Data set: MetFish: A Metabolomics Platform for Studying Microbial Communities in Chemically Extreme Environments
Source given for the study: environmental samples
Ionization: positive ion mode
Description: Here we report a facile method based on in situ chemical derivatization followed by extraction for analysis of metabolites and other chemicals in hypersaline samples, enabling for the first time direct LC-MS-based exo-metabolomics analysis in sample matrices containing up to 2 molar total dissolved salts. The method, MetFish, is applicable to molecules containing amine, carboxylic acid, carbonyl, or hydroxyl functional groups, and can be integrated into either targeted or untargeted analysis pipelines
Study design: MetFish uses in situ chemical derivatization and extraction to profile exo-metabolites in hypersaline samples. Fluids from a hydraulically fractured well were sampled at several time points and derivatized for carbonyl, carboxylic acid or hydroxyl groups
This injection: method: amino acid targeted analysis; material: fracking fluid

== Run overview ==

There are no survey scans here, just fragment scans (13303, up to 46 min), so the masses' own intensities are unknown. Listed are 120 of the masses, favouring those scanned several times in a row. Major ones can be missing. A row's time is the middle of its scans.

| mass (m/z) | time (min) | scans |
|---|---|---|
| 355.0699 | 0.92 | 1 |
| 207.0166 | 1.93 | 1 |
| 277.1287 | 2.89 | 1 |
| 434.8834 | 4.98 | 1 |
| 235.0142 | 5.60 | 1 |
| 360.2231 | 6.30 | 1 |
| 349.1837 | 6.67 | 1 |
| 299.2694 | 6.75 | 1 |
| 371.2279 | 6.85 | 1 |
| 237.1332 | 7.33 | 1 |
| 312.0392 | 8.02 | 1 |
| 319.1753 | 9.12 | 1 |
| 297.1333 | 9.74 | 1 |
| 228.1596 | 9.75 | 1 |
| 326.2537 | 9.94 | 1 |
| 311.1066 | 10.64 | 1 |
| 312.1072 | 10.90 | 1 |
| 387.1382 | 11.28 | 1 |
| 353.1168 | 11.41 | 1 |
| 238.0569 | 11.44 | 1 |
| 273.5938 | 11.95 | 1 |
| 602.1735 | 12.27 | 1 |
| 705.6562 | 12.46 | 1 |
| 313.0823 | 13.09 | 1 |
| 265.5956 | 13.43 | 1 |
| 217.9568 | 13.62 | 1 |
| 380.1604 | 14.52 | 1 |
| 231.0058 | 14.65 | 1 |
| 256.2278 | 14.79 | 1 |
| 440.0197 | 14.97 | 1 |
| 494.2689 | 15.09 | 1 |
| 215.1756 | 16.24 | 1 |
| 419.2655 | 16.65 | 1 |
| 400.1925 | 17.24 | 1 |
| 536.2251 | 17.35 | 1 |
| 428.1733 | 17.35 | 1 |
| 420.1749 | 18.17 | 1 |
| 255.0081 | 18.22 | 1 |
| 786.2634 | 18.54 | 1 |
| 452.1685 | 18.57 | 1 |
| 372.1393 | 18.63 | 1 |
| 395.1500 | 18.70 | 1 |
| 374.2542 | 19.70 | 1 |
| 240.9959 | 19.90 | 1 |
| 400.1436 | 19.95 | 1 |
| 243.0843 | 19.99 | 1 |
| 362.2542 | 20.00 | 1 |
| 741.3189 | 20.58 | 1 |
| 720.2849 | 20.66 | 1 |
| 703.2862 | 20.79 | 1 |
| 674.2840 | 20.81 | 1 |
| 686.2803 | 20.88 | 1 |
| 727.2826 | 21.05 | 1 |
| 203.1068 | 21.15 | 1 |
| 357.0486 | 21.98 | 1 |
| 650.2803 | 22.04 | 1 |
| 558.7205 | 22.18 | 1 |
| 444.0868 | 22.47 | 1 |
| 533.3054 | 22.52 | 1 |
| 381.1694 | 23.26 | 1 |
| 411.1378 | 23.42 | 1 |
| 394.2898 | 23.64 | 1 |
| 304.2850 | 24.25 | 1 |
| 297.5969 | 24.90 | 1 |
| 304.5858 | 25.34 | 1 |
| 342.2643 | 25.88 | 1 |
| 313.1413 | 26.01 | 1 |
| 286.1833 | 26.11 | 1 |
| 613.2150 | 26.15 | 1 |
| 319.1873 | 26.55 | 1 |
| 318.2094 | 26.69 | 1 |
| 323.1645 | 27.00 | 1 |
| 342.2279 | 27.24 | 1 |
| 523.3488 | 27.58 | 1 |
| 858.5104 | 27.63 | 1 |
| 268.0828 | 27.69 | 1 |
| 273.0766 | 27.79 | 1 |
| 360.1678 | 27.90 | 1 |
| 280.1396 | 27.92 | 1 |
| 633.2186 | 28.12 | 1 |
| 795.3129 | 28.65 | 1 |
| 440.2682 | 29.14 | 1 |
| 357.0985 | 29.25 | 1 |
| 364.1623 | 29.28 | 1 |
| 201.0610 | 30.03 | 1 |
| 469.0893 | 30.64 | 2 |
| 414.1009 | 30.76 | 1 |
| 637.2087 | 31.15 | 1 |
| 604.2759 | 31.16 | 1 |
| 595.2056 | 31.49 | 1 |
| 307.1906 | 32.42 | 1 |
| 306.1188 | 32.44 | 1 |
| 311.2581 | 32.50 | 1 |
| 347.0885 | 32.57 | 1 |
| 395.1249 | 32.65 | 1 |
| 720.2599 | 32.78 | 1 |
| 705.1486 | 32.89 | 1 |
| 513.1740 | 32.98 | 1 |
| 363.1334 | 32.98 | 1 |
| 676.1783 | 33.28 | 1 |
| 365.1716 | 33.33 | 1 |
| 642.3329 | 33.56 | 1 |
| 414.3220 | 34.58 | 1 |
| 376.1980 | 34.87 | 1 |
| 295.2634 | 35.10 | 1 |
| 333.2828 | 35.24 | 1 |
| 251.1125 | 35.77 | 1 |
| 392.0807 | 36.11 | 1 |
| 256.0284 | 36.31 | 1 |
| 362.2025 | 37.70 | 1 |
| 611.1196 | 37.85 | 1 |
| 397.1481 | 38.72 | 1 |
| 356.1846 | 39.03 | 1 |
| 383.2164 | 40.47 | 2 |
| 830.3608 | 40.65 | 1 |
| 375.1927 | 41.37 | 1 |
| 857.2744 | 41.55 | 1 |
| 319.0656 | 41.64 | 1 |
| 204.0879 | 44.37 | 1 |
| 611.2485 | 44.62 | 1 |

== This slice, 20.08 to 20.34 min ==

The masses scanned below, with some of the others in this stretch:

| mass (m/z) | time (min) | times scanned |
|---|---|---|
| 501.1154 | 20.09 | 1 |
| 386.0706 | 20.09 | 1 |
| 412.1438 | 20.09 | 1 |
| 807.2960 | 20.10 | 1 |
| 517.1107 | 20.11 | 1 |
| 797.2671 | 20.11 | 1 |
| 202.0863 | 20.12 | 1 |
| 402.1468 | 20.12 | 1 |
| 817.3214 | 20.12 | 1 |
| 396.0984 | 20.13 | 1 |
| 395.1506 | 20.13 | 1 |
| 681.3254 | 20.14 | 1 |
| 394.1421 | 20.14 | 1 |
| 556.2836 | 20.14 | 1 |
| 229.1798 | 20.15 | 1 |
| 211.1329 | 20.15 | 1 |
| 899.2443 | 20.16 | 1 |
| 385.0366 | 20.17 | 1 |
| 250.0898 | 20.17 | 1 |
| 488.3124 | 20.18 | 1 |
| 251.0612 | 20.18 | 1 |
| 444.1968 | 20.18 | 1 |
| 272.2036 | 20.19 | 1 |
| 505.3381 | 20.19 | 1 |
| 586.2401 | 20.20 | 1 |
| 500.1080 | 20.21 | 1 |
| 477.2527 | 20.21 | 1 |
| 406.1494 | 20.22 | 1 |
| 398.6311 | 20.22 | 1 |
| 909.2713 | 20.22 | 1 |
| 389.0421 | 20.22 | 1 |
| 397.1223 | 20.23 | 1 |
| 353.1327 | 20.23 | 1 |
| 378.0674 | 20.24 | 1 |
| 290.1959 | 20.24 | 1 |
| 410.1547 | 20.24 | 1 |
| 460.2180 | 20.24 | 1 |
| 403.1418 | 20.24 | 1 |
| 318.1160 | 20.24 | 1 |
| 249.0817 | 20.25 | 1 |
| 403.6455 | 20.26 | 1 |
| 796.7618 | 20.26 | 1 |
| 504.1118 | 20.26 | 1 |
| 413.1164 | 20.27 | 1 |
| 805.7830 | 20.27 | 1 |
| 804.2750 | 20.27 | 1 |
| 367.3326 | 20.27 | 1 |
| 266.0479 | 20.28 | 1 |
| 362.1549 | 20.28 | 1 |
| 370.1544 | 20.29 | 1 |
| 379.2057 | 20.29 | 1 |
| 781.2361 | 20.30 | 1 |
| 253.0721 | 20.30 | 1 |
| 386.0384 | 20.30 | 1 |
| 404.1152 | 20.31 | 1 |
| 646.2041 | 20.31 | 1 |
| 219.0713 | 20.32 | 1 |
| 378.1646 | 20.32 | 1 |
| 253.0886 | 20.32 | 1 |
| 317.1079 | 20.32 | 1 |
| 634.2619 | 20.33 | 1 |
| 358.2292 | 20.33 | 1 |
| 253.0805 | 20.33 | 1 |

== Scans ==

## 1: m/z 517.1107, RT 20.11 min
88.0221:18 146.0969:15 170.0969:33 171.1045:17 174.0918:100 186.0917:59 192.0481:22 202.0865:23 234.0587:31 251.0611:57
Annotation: Small ions: 146.0969 C10H12N+.

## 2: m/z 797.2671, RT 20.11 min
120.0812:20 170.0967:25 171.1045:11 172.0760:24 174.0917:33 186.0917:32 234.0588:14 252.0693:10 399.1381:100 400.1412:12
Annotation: Best ion formula, uncertain: C42H45N4O8S2+. Another ion of the same compound would help confirm this. Estimated probability 0.71.
Assigned peaks:
- 120.0812 C8H10N+
- 172.0760 C11H10NO+
- 186.0917 C12H12NO+
- 234.0588 C12H12NO2S+

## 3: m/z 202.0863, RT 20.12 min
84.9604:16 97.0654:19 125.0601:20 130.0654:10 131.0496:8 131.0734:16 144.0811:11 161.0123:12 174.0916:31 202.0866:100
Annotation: Ion formula C12H12NO2+; adduct and structure open. Estimated probability 0.99.
Assigned peaks:
- 97.0654 C6H9O+
- 125.0601 C7H9O2+
- 130.0654 C9H8N+
- 131.0496 C9H7O+
- 131.0734 C9H9N+•
- 144.0811 C10H10N+
- 202.0866 precursor

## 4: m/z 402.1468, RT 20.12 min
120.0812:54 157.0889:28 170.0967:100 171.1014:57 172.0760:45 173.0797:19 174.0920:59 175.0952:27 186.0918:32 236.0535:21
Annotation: Small ions: 120.0812 C8H10N+. Possible markers: 120.0812 (phenylalanine immonium).

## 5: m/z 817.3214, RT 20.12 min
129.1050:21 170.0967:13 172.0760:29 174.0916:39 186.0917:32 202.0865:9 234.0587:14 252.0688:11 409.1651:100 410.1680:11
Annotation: The ion at 409.1651 would be the monomer if this is a proton-bound dimer.

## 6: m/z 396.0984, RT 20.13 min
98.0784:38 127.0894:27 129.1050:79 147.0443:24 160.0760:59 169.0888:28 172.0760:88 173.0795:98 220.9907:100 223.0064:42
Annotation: Not annotated.

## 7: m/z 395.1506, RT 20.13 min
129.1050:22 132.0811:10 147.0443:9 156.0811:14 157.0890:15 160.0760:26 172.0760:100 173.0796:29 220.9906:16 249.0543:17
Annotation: Small ions: 156.0811 C11H10N+, 132.0811 C9H10N+.

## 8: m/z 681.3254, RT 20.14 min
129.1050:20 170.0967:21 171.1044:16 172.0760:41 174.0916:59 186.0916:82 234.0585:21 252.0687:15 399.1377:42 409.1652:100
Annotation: No annotation.

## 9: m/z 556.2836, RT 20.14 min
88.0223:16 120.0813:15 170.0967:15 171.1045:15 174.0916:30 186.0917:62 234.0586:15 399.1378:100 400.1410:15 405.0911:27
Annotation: Small ions: 120.0813 C8H10N+.

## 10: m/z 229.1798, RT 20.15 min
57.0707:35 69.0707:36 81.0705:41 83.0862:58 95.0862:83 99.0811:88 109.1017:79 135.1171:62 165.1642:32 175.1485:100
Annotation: C13H25O3+; most likely C13H24O3 as [M+H]+. No structure assigned. Estimated probability 0.85.
Assigned peaks:
- 57.0707 C4H9+
- 69.0707 C5H9+
- 81.0705 C6H9+
- 83.0862 C6H11+
- 95.0862 C7H11+
- 99.0811 C6H11O+
- 109.1017 C8H13+
- 135.1171 C10H15+
- 165.1642 C12H21+
- 175.1485 C13H19+
Ranked candidates for C13H24O3 [M+H]+:
- 0.15 12-keto tridecanoic acid, CC(=O)CCCCCCCCCCC(=O)O
- 0.85 none of these

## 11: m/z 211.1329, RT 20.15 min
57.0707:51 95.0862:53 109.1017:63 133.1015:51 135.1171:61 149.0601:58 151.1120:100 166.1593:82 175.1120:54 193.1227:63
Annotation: C12H19O3+; most likely C12H18O3 as [M+H]+. No structure assigned. Estimated probability 1.00.
Assigned peaks:
- 57.0707 C4H9+
- 95.0862 C7H11+
- 109.1017 C8H13+
- 133.1015 C10H13+
- 135.1171 C10H15+
- 149.0601 C9H9O2+
- 151.1120 C10H15O+
- 175.1120 C12H15O+
- 193.1227 C12H17O2+
Ranked candidates for C12H18O3 [M+H]+:
- 0.12 Jasmonic acid, CCC=CCC1C(=O)CCC1CC(=O)O
- 0.88 none of these

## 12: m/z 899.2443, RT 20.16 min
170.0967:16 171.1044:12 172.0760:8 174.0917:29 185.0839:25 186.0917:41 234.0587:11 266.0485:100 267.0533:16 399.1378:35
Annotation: No annotation.

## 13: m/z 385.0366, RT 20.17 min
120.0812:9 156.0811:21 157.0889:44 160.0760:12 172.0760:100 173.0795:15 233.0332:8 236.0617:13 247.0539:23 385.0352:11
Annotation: Small ions: 156.0811 C11H10N+, 120.0812 C8H10N+.

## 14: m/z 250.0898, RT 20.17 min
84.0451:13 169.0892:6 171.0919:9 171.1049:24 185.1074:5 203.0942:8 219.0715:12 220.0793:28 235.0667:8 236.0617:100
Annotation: Neutral losses: CH2O to 220.0793. Small ions: 84.0451 C4H6NO+.

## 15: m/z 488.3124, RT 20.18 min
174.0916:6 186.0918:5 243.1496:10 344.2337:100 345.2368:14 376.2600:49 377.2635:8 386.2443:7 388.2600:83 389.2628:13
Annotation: Best ion formula, uncertain: C27H42N3O5+. Estimated probability 0.70.
Assigned peaks:
- 186.0918 C12H12NO+
- 243.1496 C15H19N2O+
- 344.2337 C20H30N3O2+
- 376.2600 C21H34N3O3+
- 386.2443 C22H32N3O3+
- 388.2600 C22H34N3O3+

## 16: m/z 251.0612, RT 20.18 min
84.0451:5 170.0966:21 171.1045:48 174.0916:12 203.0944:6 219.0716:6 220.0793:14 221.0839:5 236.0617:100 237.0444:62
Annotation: Best ion formula, uncertain: C18H7N2+. Possibly formed in the source.

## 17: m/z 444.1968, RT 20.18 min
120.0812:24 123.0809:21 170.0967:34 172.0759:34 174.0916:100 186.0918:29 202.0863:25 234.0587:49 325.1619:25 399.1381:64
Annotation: Tentative formulas, best first: C23H30N3O4S+ 0.09. Small ions: 123.0809 C8H11O+, 120.0812 C8H10N+. Possible markers: 120.0812 (phenylalanine immonium).

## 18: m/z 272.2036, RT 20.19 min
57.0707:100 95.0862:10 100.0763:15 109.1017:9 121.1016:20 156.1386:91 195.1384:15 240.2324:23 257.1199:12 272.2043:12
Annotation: Tentative formulas, best first: C15H30NOS+ 0.18. Small ions: 109.1017 C8H13+, 100.0763 C5H10NO+, 95.0862 C7H11+, 57.0707 C4H9+.

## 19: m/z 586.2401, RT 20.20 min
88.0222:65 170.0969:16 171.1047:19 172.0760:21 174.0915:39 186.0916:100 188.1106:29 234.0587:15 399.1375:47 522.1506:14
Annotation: No confident match or formula.

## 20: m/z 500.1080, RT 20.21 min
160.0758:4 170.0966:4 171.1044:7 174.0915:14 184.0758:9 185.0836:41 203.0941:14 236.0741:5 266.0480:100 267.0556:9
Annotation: Best ion formula, uncertain: C22H22N5O5S2+. A better scan would help confirm this. Estimated probability 0.71.
Assigned peaks:
- 185.0836 C10H9N4+

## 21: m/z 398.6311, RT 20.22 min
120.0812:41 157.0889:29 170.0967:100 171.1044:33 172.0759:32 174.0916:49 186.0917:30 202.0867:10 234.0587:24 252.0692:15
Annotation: Small ions: 120.0812 C8H10N+. Possible markers: 120.0812 (phenylalanine immonium).

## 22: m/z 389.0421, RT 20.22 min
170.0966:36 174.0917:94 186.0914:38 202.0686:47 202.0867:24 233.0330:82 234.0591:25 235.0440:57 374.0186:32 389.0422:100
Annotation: Tentative formulas, best first: C15H12F3N2O5S+ 0.16.

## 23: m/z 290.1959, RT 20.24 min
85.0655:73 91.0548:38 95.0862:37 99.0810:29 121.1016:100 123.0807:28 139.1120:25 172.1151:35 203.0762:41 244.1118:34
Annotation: C14H28NO5+; most likely C14H24O5 as [M+NH4]+. No structure assigned. Estimated probability 0.91.
Assigned peaks:
- 85.0655 C5H9O+
- 91.0548 C7H7+
- 95.0862 C7H11+
- 99.0810 C6H11O+
- 121.1016 C9H13+
- 123.0807 C8H11O+
- 139.1120 C9H15O+

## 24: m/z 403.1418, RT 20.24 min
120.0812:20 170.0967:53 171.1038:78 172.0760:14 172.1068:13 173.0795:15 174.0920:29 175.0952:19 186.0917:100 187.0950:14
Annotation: Best ion formula, uncertain: C21H24ClN2O4+. Estimated probability 0.58.
Assigned peaks:
- 120.0812 C8H10N+
- 172.0760 C11H10NO+
- 186.0917 C12H12NO+
Ranked candidates for C21H23ClN2O4 [M+H]+:
- 0.32 Rafabegron, CC(Cc1c[nH]c2c(OCC(=O)O)cccc12)NCC(O)c1cccc(Cl)c1
- 0.68 none of these

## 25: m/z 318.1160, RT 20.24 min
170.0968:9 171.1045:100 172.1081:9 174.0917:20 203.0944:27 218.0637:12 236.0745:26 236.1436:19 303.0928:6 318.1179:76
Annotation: C17H20NO3S+ fits the precursor's mass; [M+H]+ of C17H19NO3S. Structure not assigned.
Assigned peaks:
- 203.0944 C12H13NO2+•
- 218.0637 C12H12NOS+
- 236.0745 C12H14NO2S+
- 236.1436 C17H18N+
- 318.1179 precursor

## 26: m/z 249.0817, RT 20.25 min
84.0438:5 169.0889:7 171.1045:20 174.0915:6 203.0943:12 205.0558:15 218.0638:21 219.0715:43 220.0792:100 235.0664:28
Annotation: Tentative formulas, best first: C11H13N4OS+ 0.08. Neutral losses: CH2O to 219.0715.

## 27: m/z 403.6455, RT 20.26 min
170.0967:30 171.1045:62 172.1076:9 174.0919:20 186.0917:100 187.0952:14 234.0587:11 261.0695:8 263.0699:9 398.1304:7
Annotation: No annotation.

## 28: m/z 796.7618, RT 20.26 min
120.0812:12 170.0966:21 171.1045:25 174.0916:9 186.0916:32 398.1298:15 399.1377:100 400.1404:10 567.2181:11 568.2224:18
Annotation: Small ions: 120.0812 C8H10N+.

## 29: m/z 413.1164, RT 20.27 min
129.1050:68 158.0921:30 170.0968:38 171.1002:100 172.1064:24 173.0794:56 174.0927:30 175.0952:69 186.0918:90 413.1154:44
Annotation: No confident match or formula.

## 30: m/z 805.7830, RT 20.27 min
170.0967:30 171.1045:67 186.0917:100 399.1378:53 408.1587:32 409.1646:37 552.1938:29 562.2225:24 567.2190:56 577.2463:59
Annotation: Unknown.

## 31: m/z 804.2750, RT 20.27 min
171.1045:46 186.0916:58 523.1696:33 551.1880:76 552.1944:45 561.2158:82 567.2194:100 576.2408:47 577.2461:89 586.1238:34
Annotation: No annotation.

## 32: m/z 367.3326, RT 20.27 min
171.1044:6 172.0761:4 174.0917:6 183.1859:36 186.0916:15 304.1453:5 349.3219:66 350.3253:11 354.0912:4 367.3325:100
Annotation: [M+H]+ of C22H42N2O2; best candidate, uncertain: 1,13-diazacyclotetracosane-2,14-dione, O=C1CCCCCCCCCCNC(=O)CCCCCCCCCCN1. Estimated probability 0.50.
Assigned peaks:
- 183.1859 C11H23N2+
- 349.3219 C22H41N2O+
- 367.3325 precursor
Ranked candidates for C22H42N2O2 [M+H]+:
- 0.50 1,13-diazacyclotetracosane-2,14-dione, O=C1CCCCCCCCCCNC(=O)CCCCCCCCCCN1
- 0.50 none of these

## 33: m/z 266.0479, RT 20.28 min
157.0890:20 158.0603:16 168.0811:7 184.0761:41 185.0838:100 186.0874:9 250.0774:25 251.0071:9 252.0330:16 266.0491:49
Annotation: Tentative formulas, best first: C12H12NO4S+ 0.74. The first would be C12H11NO4S as [M+H]+. Under C12H12NO4S+: peaks explained: 252.0330 C11H10NO4S+, 184.0761 C12H10NO+, 168.0811 C12H10N+, 158.0603 C10H8NO+.

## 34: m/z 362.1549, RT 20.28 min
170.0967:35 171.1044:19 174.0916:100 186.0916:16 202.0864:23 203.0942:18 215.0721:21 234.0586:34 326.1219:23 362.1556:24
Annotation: Unassigned.

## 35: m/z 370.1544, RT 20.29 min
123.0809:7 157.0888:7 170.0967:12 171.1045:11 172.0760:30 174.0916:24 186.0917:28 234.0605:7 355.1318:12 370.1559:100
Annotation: Small ions: 123.0809 C8H11O+.

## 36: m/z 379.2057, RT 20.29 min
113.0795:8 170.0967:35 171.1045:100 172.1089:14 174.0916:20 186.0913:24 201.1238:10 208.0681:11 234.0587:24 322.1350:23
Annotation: Best ion formula, uncertain: C20H31N2O3S+. Estimated probability 0.57.
Assigned peaks:
- 186.0913 C12H12NO+
- 201.1238 C9H17N2O3+
- 208.0681 C10H12N2OS+•
- 234.0587 C12H12NO2S+
- 322.1350 C16H22N2O3S+•
Ranked candidates for C20H30N2O3S [M+H]+:
- 0.18 CN(C)c1cccc2c(S(=O)(=O)NCCCCCCCCO)cccc12
- 0.08 CN(C)c1cccc2c(S(=O)(=O)NCCCCOC(C)(C)C)cccc12
- 0.74 none of these

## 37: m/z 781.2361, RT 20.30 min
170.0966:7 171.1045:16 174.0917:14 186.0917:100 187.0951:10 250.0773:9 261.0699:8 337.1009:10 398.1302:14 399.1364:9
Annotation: No annotation.

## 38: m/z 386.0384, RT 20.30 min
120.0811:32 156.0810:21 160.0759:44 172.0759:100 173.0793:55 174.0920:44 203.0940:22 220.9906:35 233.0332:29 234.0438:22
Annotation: Small ions: 156.0810 C11H10N+, 120.0811 C8H10N+. Possible markers: 120.0811 (phenylalanine immonium).

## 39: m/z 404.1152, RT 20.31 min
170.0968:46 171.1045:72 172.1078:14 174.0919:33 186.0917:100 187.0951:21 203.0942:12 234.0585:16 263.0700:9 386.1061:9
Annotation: Best ion formula, uncertain: C20H22NO6S+. Estimated probability 0.56.
Assigned peaks:
- 186.0917 C12H12NO+
- 203.0942 C12H13NO2+•
- 386.1061 C20H20NO5S+

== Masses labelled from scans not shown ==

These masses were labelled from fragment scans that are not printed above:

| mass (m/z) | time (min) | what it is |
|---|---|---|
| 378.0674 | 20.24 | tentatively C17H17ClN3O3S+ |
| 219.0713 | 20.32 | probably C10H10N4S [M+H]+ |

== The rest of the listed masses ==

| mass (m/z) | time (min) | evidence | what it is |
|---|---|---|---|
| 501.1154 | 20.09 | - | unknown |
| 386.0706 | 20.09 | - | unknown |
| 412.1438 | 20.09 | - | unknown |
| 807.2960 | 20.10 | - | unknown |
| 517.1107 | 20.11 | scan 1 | unknown |
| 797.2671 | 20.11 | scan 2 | tentatively C42H45N4O8S2+ |
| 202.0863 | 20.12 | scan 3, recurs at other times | C12H12NO2+ (perhaps background, or a peak's tail) |
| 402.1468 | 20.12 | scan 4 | unknown |
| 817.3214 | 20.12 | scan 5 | unknown |
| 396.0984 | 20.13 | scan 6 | unknown |
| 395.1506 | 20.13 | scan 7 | unknown |
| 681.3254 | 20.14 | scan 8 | unknown |
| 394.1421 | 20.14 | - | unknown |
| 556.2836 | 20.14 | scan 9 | unknown |
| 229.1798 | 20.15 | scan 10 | probably C13H24O3 [M+H]+ |
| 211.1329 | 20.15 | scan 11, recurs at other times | probably C12H18O3 [M+H]+ (perhaps background, or a peak's tail) |
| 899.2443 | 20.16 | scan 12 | unknown |
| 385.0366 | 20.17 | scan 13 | unknown |
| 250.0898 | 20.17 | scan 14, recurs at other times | unknown (perhaps background, or a peak's tail) |
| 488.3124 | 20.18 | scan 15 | tentatively C27H42N3O5+ |
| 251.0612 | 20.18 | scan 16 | tentatively C18H7N2+ |
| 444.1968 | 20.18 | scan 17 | unknown |
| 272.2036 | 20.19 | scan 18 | unknown |
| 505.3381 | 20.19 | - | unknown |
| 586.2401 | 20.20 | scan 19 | unknown |
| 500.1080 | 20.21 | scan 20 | tentatively C22H22N5O5S2+ |
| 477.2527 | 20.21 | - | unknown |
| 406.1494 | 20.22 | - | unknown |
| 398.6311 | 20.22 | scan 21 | unknown |
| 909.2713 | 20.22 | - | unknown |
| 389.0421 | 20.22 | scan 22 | unknown |
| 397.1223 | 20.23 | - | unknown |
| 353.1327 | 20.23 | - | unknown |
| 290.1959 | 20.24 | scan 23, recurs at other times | probably C14H24O5 [M+NH4]+ (perhaps background, or a peak's tail) |
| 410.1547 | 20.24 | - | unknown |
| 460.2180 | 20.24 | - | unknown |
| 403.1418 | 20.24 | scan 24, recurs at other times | tentatively C21H24ClN2O4+ (perhaps background, or a peak's tail) |
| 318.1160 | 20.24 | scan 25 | probably C17H19NO3S [M+H]+ |
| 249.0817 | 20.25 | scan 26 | unknown |
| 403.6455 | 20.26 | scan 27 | unknown |
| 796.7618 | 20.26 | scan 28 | unknown |
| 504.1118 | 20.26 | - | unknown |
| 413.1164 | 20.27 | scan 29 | unknown |
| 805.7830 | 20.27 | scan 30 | unknown |
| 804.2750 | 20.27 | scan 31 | unknown |
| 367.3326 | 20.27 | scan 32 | tentatively 1,13-diazacyclotetracosane-2,14-dione, C22H42N2O2 [M+H]+, usually a lab contaminant |
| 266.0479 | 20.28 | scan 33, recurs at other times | unknown (perhaps background, or a peak's tail) |
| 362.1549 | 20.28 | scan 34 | unknown |
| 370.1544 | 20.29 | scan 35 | unknown |
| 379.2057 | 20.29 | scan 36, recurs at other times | tentatively C20H31N2O3S+ (perhaps background, or a peak's tail) |
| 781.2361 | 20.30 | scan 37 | unknown |
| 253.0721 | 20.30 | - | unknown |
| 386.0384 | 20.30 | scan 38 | unknown |
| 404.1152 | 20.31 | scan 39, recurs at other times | tentatively C20H22NO6S+ (perhaps background, or a peak's tail) |
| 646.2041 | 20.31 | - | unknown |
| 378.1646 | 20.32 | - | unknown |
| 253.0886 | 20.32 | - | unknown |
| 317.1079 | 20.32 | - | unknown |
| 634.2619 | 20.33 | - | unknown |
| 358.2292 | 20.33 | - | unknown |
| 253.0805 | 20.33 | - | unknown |